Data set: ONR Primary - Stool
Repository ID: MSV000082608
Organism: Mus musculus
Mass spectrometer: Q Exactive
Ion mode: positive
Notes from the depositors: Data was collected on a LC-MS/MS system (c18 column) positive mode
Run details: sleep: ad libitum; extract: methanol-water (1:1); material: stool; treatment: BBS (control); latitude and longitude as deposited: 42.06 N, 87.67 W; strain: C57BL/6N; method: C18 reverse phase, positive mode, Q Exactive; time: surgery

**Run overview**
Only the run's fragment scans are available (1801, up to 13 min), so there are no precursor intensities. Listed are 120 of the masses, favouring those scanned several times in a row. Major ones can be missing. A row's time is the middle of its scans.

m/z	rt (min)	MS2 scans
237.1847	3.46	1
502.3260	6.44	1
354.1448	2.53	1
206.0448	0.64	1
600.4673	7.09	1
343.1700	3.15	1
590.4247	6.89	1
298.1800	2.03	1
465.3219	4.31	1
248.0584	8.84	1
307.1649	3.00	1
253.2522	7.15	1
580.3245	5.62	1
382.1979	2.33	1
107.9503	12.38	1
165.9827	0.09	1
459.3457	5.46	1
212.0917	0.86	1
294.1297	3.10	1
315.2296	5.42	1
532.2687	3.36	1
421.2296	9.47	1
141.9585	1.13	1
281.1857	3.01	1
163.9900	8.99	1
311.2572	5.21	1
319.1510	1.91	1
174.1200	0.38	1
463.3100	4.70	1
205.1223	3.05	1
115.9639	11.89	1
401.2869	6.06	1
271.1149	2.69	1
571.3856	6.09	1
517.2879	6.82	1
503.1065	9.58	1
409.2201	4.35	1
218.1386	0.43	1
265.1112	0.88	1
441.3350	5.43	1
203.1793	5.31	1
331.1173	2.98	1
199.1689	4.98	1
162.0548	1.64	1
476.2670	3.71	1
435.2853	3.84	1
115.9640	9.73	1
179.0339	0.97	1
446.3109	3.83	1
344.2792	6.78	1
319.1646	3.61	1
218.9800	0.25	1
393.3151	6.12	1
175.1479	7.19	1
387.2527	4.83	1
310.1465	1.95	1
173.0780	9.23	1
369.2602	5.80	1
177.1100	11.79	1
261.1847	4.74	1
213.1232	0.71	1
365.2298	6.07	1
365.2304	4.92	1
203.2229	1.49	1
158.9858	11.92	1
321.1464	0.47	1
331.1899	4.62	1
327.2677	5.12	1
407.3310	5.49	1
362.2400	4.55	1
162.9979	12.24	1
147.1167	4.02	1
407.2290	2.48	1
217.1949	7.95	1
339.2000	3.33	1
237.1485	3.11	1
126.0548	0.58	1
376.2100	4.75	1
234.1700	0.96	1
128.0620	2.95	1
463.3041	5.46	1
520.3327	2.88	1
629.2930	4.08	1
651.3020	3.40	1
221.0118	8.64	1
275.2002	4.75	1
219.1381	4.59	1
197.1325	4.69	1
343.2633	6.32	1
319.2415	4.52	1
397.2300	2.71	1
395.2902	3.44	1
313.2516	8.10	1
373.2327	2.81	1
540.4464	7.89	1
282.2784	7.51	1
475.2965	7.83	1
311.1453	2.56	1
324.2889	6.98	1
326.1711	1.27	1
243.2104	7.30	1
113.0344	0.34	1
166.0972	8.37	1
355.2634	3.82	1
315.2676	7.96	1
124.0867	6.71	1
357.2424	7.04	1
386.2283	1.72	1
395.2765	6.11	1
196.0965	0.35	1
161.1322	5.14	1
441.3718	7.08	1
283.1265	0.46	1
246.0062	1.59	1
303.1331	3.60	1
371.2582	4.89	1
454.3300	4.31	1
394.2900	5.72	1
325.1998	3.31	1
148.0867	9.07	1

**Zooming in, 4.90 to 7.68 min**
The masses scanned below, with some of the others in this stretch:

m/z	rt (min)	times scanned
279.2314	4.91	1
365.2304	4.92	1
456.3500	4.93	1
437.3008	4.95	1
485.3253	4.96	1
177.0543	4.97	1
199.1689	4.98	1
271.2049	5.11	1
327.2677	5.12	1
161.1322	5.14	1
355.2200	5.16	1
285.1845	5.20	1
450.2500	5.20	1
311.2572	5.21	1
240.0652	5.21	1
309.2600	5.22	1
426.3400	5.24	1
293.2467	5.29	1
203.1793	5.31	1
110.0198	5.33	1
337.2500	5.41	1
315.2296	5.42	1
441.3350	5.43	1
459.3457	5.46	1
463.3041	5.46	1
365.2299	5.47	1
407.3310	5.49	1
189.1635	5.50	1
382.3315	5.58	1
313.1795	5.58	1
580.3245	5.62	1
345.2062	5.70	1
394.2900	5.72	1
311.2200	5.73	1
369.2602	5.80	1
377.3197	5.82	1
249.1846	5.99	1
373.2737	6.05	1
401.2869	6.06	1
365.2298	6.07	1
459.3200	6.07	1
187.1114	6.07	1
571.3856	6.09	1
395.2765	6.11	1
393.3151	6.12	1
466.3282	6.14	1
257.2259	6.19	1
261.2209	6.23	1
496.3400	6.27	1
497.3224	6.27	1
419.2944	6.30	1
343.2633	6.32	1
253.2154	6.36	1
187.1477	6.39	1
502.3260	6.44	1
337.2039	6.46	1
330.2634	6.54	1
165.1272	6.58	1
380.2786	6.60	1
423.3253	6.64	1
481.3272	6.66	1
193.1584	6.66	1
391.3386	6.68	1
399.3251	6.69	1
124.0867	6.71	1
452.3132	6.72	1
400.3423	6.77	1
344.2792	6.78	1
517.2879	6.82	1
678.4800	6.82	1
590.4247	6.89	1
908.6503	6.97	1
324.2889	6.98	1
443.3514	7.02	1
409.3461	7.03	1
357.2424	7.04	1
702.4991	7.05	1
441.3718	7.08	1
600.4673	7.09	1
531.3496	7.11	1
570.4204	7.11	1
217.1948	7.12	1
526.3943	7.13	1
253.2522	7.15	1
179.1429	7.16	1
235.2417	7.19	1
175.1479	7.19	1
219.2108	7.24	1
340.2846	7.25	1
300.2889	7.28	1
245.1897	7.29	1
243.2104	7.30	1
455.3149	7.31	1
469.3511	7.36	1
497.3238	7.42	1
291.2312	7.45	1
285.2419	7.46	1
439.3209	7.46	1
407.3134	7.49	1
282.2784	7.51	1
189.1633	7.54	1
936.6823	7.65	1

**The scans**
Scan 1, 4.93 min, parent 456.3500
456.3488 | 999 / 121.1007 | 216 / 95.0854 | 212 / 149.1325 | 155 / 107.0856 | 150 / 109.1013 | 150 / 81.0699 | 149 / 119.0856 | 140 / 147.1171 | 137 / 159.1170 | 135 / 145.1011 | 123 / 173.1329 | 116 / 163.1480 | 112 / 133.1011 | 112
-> Level 4: C26H49NO3S | [M+H]+.
Peak assignments:
- 81.0699: C6H9+
- 95.0854: C7H11+
- 107.0856: C8H11+
- 109.1013: C8H13+
- 119.0856: C9H11+
- 121.1007: C9H13+
- 133.1011: C10H13+
- 145.1011: C11H13+
- 147.1171: C11H15+
- 149.1325: C11H17+
- 159.1170: C12H15+
- 163.1480: C12H19+
- 173.1329: C13H17+
- 456.3488: C26H50NO3S+ (precursor)

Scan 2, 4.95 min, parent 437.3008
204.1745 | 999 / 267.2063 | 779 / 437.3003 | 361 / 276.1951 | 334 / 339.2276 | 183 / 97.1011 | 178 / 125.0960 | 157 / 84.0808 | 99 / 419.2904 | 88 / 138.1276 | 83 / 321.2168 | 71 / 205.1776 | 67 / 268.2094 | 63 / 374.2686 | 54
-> Best ion formula, uncertain: C24H41N2O5+.
Peak assignments:
- 84.0808: C5H10N+
- 97.1011: C7H13+
- 125.0960: C8H13O+
- 138.1276: C9H16N+
- 204.1745: C14H22N+
- 267.2063: C15H27N2O2+
- 276.1951: C17H26NO2+
- 321.2168: C18H29N2O3+
- 339.2276: C18H31N2O4+ loss of C6H10O
- 374.2686: C23H36NO3+ loss of CH5NO2
- 419.2904: C24H39N2O4+ loss of H2O
- 437.3003: C24H41N2O5+ (precursor)

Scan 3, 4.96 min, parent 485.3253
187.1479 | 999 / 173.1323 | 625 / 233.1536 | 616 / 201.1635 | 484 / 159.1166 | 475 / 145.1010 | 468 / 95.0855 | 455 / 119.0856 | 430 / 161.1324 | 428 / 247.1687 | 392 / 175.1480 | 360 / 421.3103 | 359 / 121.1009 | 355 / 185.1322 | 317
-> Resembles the [M+H]+ spectrum of a known compound (C=C(C)C1CCC2(C(=O)O)CCC3(C)C(CCC4C5(C)CCC(=O)C(C)(C)C5C(O)CC43C)C12, m/z 471.3469); the precursor differs by +O -H2. Ion C30H45O5+, neutral C30H44O5. Reads as CH2 oxidized to a carbonyl. The scaffold is a hypothesis.
Peak assignments:
- 95.0855: C7H11+
- 119.0856: C9H11+
- 121.1009: C9H13+
- 145.1010: C11H13+
- 159.1166: C12H15+
- 161.1324: C12H17+
- 173.1323: C13H17+
- 175.1480: C13H19+
- 185.1322: C14H17+
- 187.1479: C14H19+
- 201.1635: C15H21+
- 233.1536: C15H21O2+
- 421.3103: C29H41O2+ loss of CH2O2 + H2O

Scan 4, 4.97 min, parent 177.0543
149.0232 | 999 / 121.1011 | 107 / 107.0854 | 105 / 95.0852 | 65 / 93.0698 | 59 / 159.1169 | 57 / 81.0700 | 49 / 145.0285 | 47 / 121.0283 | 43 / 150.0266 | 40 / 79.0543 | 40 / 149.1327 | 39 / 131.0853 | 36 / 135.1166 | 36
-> Ion formula C10H9O3+; adduct and structure open.
Peak assignments:
- 93.0698: C7H9+ loss of C3O3
- 121.0283: C7H5O2+ loss of C3H4O
- 145.0285: C9H5O2+ loss of CH4O
- 149.0232: C8H5O3+ loss of C2H4
Structure candidates for C10H10O4 [M+H-H2O]+, most likely first:
- Monoethyl phthalate, CCOC(=O)c1ccccc1C(=O)O (0.19)
- not listed (0.81)

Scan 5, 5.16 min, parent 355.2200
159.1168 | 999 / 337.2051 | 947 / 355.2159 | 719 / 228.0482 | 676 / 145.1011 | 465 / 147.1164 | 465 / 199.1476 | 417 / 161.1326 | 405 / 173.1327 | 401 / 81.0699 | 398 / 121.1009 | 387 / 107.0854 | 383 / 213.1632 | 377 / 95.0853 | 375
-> By mass alone: 173.1327 C13H17+, 161.1326 C12H17+, 159.1168 C12H15+, 147.1164 C11H15+, 145.1011 C11H13+, 121.1009 C9H13+, 107.0854 C8H11+, 95.0853 C7H11+, 81.0699 C6H9+.

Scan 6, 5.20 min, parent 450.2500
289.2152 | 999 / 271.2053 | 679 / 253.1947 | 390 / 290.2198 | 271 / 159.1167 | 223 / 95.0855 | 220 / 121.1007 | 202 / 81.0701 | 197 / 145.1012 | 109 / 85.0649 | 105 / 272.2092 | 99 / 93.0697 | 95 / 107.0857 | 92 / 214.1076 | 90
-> By mass alone: 159.1167 C12H15+, 145.1012 C11H13+, 121.1007 C9H13+, 107.0857 C8H11+, 95.0855 C7H11+, 93.0697 C7H9+, 85.0649 C5H9O+, 81.0701 C6H9+.

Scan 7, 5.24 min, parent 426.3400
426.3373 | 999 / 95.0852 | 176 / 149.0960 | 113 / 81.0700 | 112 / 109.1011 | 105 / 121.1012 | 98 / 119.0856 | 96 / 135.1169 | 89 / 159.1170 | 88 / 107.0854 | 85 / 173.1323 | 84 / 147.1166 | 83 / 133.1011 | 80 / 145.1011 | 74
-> By mass alone: 173.1323 C13H17+, 159.1170 C12H15+, 149.0960 C10H13O+, 147.1166 C11H15+, 145.1011 C11H13+, 135.1169 C10H15+, 133.1011 C10H13+, 121.1012 C9H13+, 119.0856 C9H11+, 109.1011 C8H13+, 107.0854 C8H11+, 95.0852 C7H11+, 81.0700 C6H9+.

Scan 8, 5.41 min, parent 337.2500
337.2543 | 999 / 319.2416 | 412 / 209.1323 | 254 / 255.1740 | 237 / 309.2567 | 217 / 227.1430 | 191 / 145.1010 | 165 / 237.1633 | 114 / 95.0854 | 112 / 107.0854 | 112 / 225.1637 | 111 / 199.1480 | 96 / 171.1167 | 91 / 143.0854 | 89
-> By mass alone: 171.1167 C13H15+, 145.1010 C11H13+, 143.0854 C11H11+, 107.0854 C8H11+, 95.0854 C7H11+.

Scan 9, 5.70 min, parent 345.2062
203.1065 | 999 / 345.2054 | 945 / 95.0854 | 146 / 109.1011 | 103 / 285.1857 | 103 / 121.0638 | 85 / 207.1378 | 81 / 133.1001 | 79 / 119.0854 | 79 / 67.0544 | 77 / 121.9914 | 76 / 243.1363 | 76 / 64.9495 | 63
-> Best ion formula, uncertain: C21H29O4+.
Peak assignments:
- 67.0544: C5H7+
- 95.0854: C7H11+
- 109.1011: C8H13+
- 119.0854: C9H11+
- 121.0638: C8H9O+
- 203.1065: C13H15O2+
- 207.1378: C13H19O2+
- 285.1857: C19H25O2+ loss of C2H4O2
- 345.2054: C21H29O4+ (precursor)

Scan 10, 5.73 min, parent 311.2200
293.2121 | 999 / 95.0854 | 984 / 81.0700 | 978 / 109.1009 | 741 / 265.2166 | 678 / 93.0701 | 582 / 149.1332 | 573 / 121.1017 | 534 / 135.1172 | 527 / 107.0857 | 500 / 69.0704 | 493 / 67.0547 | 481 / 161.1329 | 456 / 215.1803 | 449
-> Ion formula C18H31O4+; adduct and structure open. Likely class: Fatty Acyls.
Peak assignments:
- 67.0547: C5H7+
- 69.0704: C5H9+
- 81.0700: C6H9+
- 93.0701: C7H9+
- 95.0854: C7H11+
- 107.0857: C8H11+
- 109.1009: C8H13+
- 121.1017: C9H13+
- 135.1172: C10H15+
- 149.1332: C11H17+
- 161.1329: C12H17+
- 265.2166: C17H29O2+ loss of CH2O2

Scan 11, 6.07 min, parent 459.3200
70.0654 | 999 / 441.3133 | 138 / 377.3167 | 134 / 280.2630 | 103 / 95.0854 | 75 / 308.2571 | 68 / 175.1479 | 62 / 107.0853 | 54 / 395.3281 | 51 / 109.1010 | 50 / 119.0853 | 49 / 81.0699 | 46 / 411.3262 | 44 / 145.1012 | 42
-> Formula candidates: C27H43N2O4+ 0.74. Top candidate: [M+H]+ of C27H42N2O4. Under C27H43N2O4+: peaks explained: 377.3167 C23H41N2O2+, 308.2571 C19H34NO2+, 280.2630 C18H34NO+, 175.1479 C13H19+, 145.1012 C11H13+, 119.0853 C9H11+, 109.1010 C8H13+, 107.0853 C8H11+, 95.0854 C7H11+, 81.0699 C6H9+, 70.0654 C4H8N+.

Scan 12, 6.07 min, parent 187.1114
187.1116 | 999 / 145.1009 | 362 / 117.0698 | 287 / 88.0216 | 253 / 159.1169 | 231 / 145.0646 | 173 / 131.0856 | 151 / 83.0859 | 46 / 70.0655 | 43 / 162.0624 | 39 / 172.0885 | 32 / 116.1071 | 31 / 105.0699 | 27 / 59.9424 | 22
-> Precursor loses CO to 159.1169, C2H2O to 145.1009, C3H6 to 145.0646. By mass alone: 159.1169 C12H15+, 145.1009 C11H13+, 131.0856 C10H11+, 117.0698 C9H9+, 105.0699 C8H9+, 83.0859 C6H11+.

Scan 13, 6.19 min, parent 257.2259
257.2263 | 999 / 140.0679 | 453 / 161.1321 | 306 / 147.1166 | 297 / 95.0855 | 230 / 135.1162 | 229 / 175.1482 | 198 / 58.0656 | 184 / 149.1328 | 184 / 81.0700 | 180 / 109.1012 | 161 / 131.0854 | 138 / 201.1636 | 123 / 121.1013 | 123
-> Ion formula C19H29+; adduct and structure open.
Peak assignments:
- 81.0700: C6H9+
- 95.0855: C7H11+
- 109.1012: C8H13+
- 121.1013: C9H13+
- 131.0854: C10H11+
- 135.1162: C10H15+
- 147.1166: C11H15+
- 149.1328: C11H17+
- 161.1321: C12H17+ loss of C7H12
- 175.1482: C13H19+ loss of C6H10
- 201.1636: C15H21+ loss of C4H8
- 257.2263: C19H29+ (precursor)

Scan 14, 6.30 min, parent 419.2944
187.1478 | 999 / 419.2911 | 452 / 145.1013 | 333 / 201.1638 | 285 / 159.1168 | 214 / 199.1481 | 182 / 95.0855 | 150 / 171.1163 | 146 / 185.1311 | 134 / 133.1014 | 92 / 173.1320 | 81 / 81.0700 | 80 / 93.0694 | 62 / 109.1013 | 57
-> Best ion formula, uncertain: C29H39O2+. This ion alone may not settle the call.
Peak assignments:
- 81.0700: C6H9+
- 93.0694: C7H9+
- 95.0855: C7H11+
- 109.1013: C8H13+
- 133.1014: C10H13+
- 145.1013: C11H13+
- 159.1168: C12H15+
- 171.1163: C13H15+
- 173.1320: C13H17+
- 187.1478: C14H19+
- 199.1481: C15H19+
- 201.1638: C15H21+
- 419.2911: C29H39O2+ (precursor)

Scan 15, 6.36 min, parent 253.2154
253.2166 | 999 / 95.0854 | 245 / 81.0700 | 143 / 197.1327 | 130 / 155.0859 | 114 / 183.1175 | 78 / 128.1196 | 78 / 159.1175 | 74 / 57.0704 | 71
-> Best ion formula, uncertain: C16H29O2+.
Peak assignments:
- 57.0704: C4H9+
- 81.0700: C6H9+
- 95.0854: C7H11+
- 253.2166: C16H29O2+ (precursor)
Structure candidates for C16H28O2 [M+H]+, most likely first:
- (1,7,7-trimethyl-2-bicyclo[2.2.1]heptanyl) hexanoate, CCCCCC(=O)OC1CC2CCC1(C)C2(C)C (0.17)
- 2-Methoxy-5 (6)Epoxy-Tetrahydrocaryophyllene, COC1(C)CCC2OC2(C)CCC2C1CC2(C)C (0.07)
- CCC(C)C(=O)OC1(C)C2(C)CCC(C2)C1(C)C (0.05)
- not listed (0.71)

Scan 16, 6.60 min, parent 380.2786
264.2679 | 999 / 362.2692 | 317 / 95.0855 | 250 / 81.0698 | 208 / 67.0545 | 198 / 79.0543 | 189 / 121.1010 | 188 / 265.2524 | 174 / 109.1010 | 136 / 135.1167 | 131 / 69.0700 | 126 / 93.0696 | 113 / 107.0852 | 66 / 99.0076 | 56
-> Tentatively the lipid Cer 22:3;O4 (C22H39NO5, [M+H-H2O]+).
Peak assignments:
- 67.0545: C5H7+
- 69.0700: C5H9+
- 79.0543: C6H7+
- 81.0698: C6H9+
- 93.0696: C7H9+
- 95.0855: C7H11+
- 99.0076: C4H3O3+
- 107.0852: C8H11+
- 109.1010: C8H13+
- 121.1010: C9H13+
- 135.1167: C10H15+
- 264.2679: C18H34N+
- 265.2524: C18H33O+
- 362.2692: C22H36NO3+ loss of H2O

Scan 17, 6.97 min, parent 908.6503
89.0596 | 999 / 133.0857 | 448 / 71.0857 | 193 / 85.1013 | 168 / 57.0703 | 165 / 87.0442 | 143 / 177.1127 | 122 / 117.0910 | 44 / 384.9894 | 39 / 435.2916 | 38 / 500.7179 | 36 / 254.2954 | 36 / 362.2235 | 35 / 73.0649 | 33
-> Tentatively CCCCCCCCCCCCOCCOCCOCCOCCOCCOCCOCCOCCOCCOCCOCCOCCOCCOCCOCCOCCO or a related isomer (C44H90O17, [M+NH4]+).
Peak assignments:
- 57.0703: C4H9+
- 71.0857: C5H11+
- 85.1013: C6H13+
- 87.0442: C4H7O2+
- 89.0596: C4H9O2+
- 117.0910: C6H13O2+
- 133.0857: C6H13O3+
- 177.1127: C8H17O4+
Structure candidates for C44H90O17 [M+NH4]+, most likely first:
- CCCCCCCCCCCCOCCOCCOCCOCCOCCOCCOCCOCCOCCOCCOCCOCCOCCOCCOCCOCCO (0.25)
- not listed (0.75)

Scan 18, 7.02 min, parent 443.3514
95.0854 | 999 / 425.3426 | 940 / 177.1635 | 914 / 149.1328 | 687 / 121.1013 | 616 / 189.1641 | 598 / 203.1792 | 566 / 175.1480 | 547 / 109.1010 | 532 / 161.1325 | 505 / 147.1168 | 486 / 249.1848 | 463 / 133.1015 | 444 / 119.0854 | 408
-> By mass alone: 161.1325 C12H17+, 149.1328 C11H17+, 147.1168 C11H15+, 133.1015 C10H13+, 121.1013 C9H13+, 119.0854 C9H11+, 109.1010 C8H13+, 95.0854 C7H11+.

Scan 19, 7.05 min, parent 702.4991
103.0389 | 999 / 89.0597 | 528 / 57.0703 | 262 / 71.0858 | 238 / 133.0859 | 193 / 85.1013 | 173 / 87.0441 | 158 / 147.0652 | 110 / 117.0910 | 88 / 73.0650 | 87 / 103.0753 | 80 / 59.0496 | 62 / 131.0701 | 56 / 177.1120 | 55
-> Tentatively CCCCCCCCCCCCOCCOCCOCCOCCOCCOCCOCCOCCOCCOCCOCC(=O)O or a related isomer (C34H68O13, [M+NH4]+).
Peak assignments:
- 57.0703: C4H9+
- 59.0496: C3H7O+
- 71.0858: C5H11+
- 73.0650: C4H9O+
- 85.1013: C6H13+
- 87.0441: C4H7O2+
- 89.0597: C4H9O2+
- 103.0389: C4H7O3+
- 103.0753: C5H11O2+
- 117.0910: C6H13O2+
- 131.0701: C6H11O3+
- 133.0859: C6H13O3+
- 147.0652: C6H11O4+
- 177.1120: C8H17O4+

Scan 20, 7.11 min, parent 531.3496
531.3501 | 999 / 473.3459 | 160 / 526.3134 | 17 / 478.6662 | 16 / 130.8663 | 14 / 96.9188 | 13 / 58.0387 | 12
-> Tentatively CCCCCCCCCCCCOCCOCCOCCOCCOCCOCCOCC(=O)O or a related isomer (C26H52O9, [M+Na]+). This ion alone may not settle the call.

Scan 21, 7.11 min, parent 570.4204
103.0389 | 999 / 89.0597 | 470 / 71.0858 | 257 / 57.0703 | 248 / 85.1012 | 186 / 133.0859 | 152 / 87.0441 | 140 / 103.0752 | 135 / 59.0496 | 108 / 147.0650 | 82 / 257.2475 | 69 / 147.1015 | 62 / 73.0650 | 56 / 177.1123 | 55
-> Tentatively CCCCCCCCCCCCOCCOCCOCCOCCOCCOCCOCCOCC(=O)O or a related isomer (C28H56O10, [M+NH4]+). Likely class: Carboxylic acids and derivatives.
Peak assignments:
- 57.0703: C4H9+
- 59.0496: C3H7O+
- 71.0858: C5H11+
- 73.0650: C4H9O+
- 85.1012: C6H13+
- 87.0441: C4H7O2+
- 89.0597: C4H9O2+
- 103.0389: C4H7O3+
- 103.0752: C5H11O2+
- 133.0859: C6H13O3+
- 147.0650: C6H11O4+
- 147.1015: C7H15O3+
- 177.1123: C8H17O4+
- 257.2475: C16H33O2+

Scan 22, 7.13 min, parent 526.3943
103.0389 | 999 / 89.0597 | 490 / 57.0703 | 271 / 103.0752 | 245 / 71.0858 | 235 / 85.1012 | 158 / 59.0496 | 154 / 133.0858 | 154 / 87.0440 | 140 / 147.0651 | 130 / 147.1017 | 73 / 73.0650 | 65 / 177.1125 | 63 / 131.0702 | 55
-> Comes out with scan 20, and the two masses fit one molecule, C26H52O9, as [M+Na]+ there and [M+NH4]+ here. Tentatively CCCCCCCCCCCCOCCOCCOCCOCCOCCOCCOCC(=O)O or a related isomer (C26H52O9, [M+NH4]+). Likely class: Carboxylic acids and derivatives.
Peak assignments:
- 57.0703: C4H9+
- 59.0496: C3H7O+
- 71.0858: C5H11+
- 73.0650: C4H9O+
- 85.1012: C6H13+
- 87.0440: C4H7O2+
- 89.0597: C4H9O2+
- 103.0389: C4H7O3+
- 103.0752: C5H11O2+
- 131.0702: C6H11O3+
- 133.0858: C6H13O3+
- 147.0651: C6H11O4+
- 147.1017: C7H15O3+
- 177.1125: C8H17O4+

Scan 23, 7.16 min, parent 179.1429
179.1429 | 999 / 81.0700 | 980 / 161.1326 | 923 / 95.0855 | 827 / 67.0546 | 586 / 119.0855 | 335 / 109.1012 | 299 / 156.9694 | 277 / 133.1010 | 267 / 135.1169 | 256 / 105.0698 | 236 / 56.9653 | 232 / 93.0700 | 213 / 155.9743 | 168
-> Ion formula C12H19O+; adduct and structure open.
Peak assignments:
- 67.0546: C5H7+
- 81.0700: C6H9+ loss of C6H10O
- 93.0700: C7H9+ loss of C5H10O
- 95.0855: C7H11+ loss of C5H8O
- 105.0698: C8H9+ loss of C4H10O
- 109.1012: C8H13+ loss of C4H6O
- 119.0855: C9H11+ loss of C3H8O
- 133.1010: C10H13+ loss of C2H6O
- 135.1169: C10H15+ loss of C2H4O
- 161.1326: C12H17+ loss of H2O
- 179.1429: C12H19O+ (precursor)

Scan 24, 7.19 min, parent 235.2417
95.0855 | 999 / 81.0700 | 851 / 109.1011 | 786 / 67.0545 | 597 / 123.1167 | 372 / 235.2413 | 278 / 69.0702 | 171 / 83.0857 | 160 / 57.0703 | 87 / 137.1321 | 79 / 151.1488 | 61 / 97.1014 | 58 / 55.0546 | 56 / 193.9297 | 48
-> Ion formula C17H31+; adduct and structure open.
Peak assignments:
- 55.0546: C4H7+
- 57.0703: C4H9+
- 67.0545: C5H7+
- 69.0702: C5H9+
- 81.0700: C6H9+
- 83.0857: C6H11+
- 95.0855: C7H11+
- 97.1014: C7H13+
- 109.1011: C8H13+
- 123.1167: C9H15+
- 137.1321: C10H17+ loss of C7H14
- 151.1488: C11H19+ loss of C6H12
- 235.2413: C17H31+ (precursor)
Structure candidates, most likely first:
- heptadeca-8,10-dien-7-ol, CCCCCCC=CC=CC(O)CCCCCC as [M+H-H2O]+ (0.09)
- heptadeca-9,11-dien-8-ol, CCCCCC=CC=CC(O)CCCCCCC as [M+H-H2O]+ (0.09)
- heptadeca-7,9-dien-6-ol, CCCCCCCC=CC=CC(O)CCCCC as [M+H-H2O]+ (0.09)
- 3Z,6Z,9Z-Heptadecatriene, CCC=CCC=CCC=CCCCCCCC as [M+H]+ (0.08)
- not listed (0.65)

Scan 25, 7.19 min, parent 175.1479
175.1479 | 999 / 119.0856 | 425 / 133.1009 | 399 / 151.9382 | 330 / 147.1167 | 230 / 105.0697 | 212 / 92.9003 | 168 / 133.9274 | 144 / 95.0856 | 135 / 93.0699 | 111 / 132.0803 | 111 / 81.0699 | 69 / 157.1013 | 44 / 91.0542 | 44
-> Ion formula C13H19+; adduct and structure open.
Peak assignments:
- 81.0699: C6H9+ loss of C7H10
- 91.0542: C7H7+ loss of C6H12
- 93.0699: C7H9+ loss of C6H10
- 95.0856: C7H11+ loss of C6H8
- 105.0697: C8H9+ loss of C5H10
- 119.0856: C9H11+ loss of C4H8
- 133.1009: C10H13+ loss of C3H6
- 147.1167: C11H15+ loss of C2H4
- 175.1479: C13H19+ (precursor)

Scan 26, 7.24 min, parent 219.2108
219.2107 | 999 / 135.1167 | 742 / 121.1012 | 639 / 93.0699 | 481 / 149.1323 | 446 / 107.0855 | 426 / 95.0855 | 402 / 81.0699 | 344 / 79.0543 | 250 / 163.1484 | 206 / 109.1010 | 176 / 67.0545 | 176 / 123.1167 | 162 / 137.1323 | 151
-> Ion formula C16H27+; adduct and structure open.
Peak assignments:
- 67.0545: C5H7+
- 79.0543: C6H7+
- 81.0699: C6H9+
- 93.0699: C7H9+
- 95.0855: C7H11+
- 107.0855: C8H11+
- 109.1010: C8H13+
- 121.1012: C9H13+ loss of C7H14
- 123.1167: C9H15+ loss of C7H12
- 135.1167: C10H15+ loss of C6H12
- 137.1323: C10H17+ loss of C6H10
- 149.1323: C11H17+ loss of C5H10
- 163.1484: C12H19+ loss of C4H8
- 219.2107: C16H27+ (precursor)

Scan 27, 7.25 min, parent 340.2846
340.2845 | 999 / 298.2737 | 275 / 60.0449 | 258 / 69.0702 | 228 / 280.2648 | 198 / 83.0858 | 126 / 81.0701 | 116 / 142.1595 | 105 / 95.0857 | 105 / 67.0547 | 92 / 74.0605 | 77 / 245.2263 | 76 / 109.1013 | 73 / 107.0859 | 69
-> Ion formula C20H38NO3+; adduct and structure open.
Peak assignments:
- 60.0449: C2H6NO+
- 67.0547: C5H7+
- 69.0702: C5H9+
- 74.0605: C3H8NO+
- 81.0701: C6H9+
- 83.0858: C6H11+
- 95.0857: C7H11+
- 107.0859: C8H11+
- 109.1013: C8H13+
- 142.1595: C9H20N+
- 245.2263: C18H29+
- 298.2737: C18H36NO2+ loss of C2H2O
- 340.2845: C20H38NO3+ (precursor)

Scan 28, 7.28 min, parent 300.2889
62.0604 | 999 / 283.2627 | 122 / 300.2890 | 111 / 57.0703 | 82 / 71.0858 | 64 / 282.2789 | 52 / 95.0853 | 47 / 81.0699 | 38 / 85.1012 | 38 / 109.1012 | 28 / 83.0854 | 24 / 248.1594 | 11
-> Palmitoylethanolamide, C18H37NO2, [M+H]+, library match (level 2). SMILES C(CCCCCCCCCCCCCC)C(=O)NCCO Shorthand NAE 16:0. Branching and double-bond position are not determined by this spectrum. Belongs to Carboximidic acids and derivatives.
Peak assignments:
- 57.0703: C4H9+
- 62.0604: C2H8NO+
- 71.0858: C5H11+
- 81.0699: C6H9+
- 83.0854: C6H11+
- 85.1012: C6H13+
- 95.0853: C7H11+
- 109.1012: C8H13+
- 282.2789: C18H36NO+ loss of H2O
- 283.2627: C18H35O2+ loss of NH3
- 300.2890: C18H38NO2+ (precursor)

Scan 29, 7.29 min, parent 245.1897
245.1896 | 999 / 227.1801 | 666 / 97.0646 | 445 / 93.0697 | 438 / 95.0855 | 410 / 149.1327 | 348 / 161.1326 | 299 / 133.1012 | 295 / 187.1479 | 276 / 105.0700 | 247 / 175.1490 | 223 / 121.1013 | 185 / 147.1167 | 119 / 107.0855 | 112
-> Ion formula C17H25O+; adduct and structure open.
Peak assignments:
- 93.0697: C7H9+
- 95.0855: C7H11+
- 97.0646: C6H9O+
- 105.0700: C8H9+
- 107.0855: C8H11+
- 121.1013: C9H13+
- 133.1012: C10H13+
- 147.1167: C11H15+ loss of C6H10O
- 149.1327: C11H17+ loss of C6H8O
- 161.1326: C12H17+ loss of C5H8O
- 175.1490: C13H19+ loss of C4H6O
- 187.1479: C14H19+ loss of C3H6O
- 227.1801: C17H23+ loss of H2O
- 245.1896: C17H25O+ (precursor)

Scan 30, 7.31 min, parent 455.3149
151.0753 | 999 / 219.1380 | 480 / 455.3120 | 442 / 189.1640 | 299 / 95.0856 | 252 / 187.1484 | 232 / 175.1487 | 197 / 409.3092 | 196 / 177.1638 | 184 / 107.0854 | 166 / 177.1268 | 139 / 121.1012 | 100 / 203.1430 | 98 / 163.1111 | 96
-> Ion formula C29H43O4+; adduct and structure open.
Peak assignments:
- 95.0856: C7H11+
- 107.0854: C8H11+
- 121.1012: C9H13+
- 151.0753: C9H11O2+
- 163.1111: C11H15O+
- 175.1487: C13H19+
- 177.1268: C12H17O+
- 177.1638: C13H21+
- 187.1484: C14H19+
- 189.1640: C14H21+
- 203.1430: C14H19O+
- 219.1380: C14H19O2+
- 409.3092: C28H41O2+ loss of CH2O2
- 455.3120: C29H43O4+ (precursor)

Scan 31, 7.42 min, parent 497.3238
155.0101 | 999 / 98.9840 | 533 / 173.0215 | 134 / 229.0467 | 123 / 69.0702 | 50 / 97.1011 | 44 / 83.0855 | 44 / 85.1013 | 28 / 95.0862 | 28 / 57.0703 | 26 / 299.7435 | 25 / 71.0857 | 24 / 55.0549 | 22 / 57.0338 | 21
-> Lipid LPG O-18:1 (C24H49O8P, [M+H]+); chains and positions are not fixed.
Peak assignments:
- 69.0702: C5H9+
- 83.0855: C6H11+
- 97.1011: C7H13+
- 98.9840: H4O4P+
- 155.0101: C3H8O5P+
- 173.0215: C3H10O6P+
- 229.0467: C6H14O7P+

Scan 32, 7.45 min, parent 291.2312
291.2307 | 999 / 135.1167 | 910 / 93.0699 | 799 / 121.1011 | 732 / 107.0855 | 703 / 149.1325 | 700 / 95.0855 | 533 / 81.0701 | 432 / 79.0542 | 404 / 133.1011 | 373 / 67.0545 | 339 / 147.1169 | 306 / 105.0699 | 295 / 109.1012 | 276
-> Ion formula C19H31O2+; adduct and structure open. Likely class: Fatty Acyls.
Peak assignments:
- 67.0545: C5H7+
- 79.0542: C6H7+
- 81.0701: C6H9+
- 93.0699: C7H9+
- 95.0855: C7H11+
- 105.0699: C8H9+
- 107.0855: C8H11+
- 109.1012: C8H13+
- 121.1011: C9H13+
- 133.1011: C10H13+
- 135.1167: C10H15+
- 147.1169: C11H15+
- 149.1325: C11H17+
- 291.2307: C19H31O2+ (precursor)

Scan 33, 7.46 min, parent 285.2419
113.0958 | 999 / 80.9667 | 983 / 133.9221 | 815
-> Best ion formula, uncertain: C17H33O3+.

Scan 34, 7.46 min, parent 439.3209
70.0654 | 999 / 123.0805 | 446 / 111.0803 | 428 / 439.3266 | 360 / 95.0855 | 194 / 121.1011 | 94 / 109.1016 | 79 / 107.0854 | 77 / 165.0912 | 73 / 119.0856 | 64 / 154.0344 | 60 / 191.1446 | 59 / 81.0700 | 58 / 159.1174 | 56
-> By mass alone: 165.0912 C10H13O2+, 123.0805 C8H11O+, 121.1011 C9H13+, 119.0856 C9H11+, 111.0803 C7H11O+, 109.1016 C8H13+, 107.0854 C8H11+, 95.0855 C7H11+, 81.0700 C6H9+, 70.0654 C4H8N+. Often a marker: 70.0654 (proline immonium); isomers are possible.

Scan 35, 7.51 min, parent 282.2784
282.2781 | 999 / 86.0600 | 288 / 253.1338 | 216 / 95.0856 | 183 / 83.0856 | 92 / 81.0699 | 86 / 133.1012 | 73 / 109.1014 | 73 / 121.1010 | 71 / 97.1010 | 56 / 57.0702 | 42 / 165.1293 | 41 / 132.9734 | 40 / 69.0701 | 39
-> Ion formula C18H36NO+; adduct and structure open.
Peak assignments:
- 57.0702: C4H9+
- 69.0701: C5H9+
- 81.0699: C6H9+
- 83.0856: C6H11+
- 86.0600: C4H8NO+
- 95.0856: C7H11+
- 97.1010: C7H13+
- 109.1014: C8H13+
- 121.1010: C9H13+
- 133.1012: C10H13+
- 282.2781: C18H36NO+ (precursor)

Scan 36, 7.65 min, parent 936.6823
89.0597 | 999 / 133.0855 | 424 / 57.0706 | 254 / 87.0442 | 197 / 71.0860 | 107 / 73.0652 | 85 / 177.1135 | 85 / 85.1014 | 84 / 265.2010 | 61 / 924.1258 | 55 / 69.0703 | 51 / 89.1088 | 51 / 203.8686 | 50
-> Tentatively CCCCCCCCCCCCCCOCCOCCOCCOCCOCCOCCOCCOCCOCCOCCOCCOCCOCCOCCOCCOCCO or a related isomer (C46H94O17, [M+NH4]+).
Peak assignments:
- 57.0706: C4H9+
- 69.0703: C5H9+
- 71.0860: C5H11+
- 73.0652: C4H9O+
- 85.1014: C6H13+
- 87.0442: C4H7O2+
- 89.0597: C4H9O2+
- 133.0855: C6H13O3+
- 265.2010: C13H29O5+
Structure candidates for C46H94O17 [M+NH4]+, most likely first:
- CCCCCCCCCCCCCCOCCOCCOCCOCCOCCOCCOCCOCCOCCOCCOCCOCCOCCOCCOCCOCCO (0.41)
- not listed (0.59)

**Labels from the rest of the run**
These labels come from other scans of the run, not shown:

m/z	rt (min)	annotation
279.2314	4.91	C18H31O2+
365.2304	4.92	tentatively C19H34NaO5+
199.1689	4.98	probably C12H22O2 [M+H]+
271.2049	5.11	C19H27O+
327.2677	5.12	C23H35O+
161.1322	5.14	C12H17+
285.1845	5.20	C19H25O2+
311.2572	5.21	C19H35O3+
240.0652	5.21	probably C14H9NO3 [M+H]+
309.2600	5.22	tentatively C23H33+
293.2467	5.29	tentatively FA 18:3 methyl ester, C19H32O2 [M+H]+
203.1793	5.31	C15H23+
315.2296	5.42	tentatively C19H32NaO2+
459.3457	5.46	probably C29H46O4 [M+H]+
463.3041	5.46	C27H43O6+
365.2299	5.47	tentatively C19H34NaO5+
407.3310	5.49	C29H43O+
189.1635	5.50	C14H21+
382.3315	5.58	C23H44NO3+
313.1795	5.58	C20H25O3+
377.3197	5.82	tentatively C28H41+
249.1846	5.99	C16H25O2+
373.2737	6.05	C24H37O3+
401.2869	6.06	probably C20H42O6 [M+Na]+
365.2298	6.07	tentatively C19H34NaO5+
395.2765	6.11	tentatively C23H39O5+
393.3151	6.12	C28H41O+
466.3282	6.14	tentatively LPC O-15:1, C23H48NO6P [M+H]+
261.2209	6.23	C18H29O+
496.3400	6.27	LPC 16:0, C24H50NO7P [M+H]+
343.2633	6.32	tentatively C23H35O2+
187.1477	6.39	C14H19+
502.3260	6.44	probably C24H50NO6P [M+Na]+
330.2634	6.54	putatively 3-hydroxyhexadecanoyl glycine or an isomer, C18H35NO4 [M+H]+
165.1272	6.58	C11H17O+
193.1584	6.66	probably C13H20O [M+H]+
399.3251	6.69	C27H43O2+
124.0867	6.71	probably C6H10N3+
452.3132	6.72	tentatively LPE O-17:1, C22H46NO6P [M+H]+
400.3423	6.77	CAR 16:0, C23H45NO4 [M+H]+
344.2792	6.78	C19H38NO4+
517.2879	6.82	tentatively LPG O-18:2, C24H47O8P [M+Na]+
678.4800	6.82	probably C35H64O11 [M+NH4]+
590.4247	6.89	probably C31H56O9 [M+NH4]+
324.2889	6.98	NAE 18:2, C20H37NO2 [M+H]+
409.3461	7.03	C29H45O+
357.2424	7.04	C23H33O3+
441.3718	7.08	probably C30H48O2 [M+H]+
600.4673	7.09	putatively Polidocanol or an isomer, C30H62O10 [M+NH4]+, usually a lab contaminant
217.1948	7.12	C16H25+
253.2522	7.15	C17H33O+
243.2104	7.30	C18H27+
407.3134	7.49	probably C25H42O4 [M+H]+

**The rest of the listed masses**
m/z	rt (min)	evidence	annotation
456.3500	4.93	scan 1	probably C26H49NO3S [M+H]+
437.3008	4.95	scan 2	tentatively C24H41N2O5+
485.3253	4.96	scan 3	probably C30H44O5 [M+H]+
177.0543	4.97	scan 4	C10H9O3+
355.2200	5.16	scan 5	no label
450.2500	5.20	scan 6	no label
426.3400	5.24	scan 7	no label
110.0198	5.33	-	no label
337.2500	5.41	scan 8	no label
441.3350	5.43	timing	probably [M+H-H2O]+ of the molecule that gives 459.3457 (C29H46O4)
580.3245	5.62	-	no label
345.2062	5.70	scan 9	tentatively C21H29O4+
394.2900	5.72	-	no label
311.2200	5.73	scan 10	C18H31O4+
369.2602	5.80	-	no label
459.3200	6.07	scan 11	no label
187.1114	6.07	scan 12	no label
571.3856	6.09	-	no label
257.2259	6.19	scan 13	C19H29+
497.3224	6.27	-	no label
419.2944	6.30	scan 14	tentatively C29H39O2+
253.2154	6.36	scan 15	tentatively C16H29O2+
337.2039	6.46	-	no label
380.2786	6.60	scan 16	tentatively Cer 22:3;O4, C22H39NO5 [M+H-H2O]+
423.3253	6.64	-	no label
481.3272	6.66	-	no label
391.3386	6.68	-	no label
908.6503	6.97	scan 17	tentatively CCCCCCCCCCCCOCCOCCOCCOCCOCCOCCOCCOCCOCCOCCOCCOCCOCCOCCOCCOCCO or an isomer, C44H90O17 [M+NH4]+, usually a lab contaminant
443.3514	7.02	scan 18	no label
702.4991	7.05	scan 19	tentatively CCCCCCCCCCCCOCCOCCOCCOCCOCCOCCOCCOCCOCCOCCOCC(=O)O or an isomer, C34H68O13 [M+NH4]+, usually a lab contaminant
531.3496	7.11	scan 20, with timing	probably [M+Na]+ of the molecule that gives 526.3943 (tentatively CCCCCCCCCCCCOCCOCCOCCOCCOCCOCCOCC(=O)O or an isomer), usually a lab contaminant
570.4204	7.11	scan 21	tentatively CCCCCCCCCCCCOCCOCCOCCOCCOCCOCCOCCOCC(=O)O or an isomer, C28H56O10 [M+NH4]+, usually a lab contaminant
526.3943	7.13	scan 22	tentatively CCCCCCCCCCCCOCCOCCOCCOCCOCCOCCOCC(=O)O or an isomer, C26H52O9 [M+NH4]+, usually a lab contaminant
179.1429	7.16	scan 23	C12H19O+
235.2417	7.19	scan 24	C17H31+
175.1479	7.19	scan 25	C13H19+
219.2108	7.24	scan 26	C16H27+
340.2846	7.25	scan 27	C20H38NO3+
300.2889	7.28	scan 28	putatively Palmitoylethanolamide or an isomer, C18H37NO2 [M+H]+
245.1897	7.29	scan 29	C17H25O+
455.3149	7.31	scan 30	C29H43O4+
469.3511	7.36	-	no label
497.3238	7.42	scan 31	LPG O-18:1, C24H49O8P [M+H]+
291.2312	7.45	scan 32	C19H31O2+
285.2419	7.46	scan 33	tentatively C17H33O3+
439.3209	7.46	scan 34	no label
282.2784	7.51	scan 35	C18H36NO+
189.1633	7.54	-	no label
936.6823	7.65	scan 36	tentatively CCCCCCCCCCCCCCOCCOCCOCCOCCOCCOCCOCCOCCOCCOCCOCCOCCOCCOCCOCCOCCO or an isomer, C46H94O17 [M+NH4]+, usually a lab contaminant

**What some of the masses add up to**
- At 5.46 min, 2 masses probably come from one molecule, C29H46O4: 459.3457 [M+H]+ and 441.3350 [M+H-H2O]+.
- At 7.13 min, 2 masses probably come from one molecule, tentatively CCCCCCCCCCCCOCCOCCOCCOCCOCCOCCOCC(=O)O or an isomer (C26H52O9), usually a lab contaminant: 526.3943 [M+NH4]+ and 531.3496 [M+Na]+.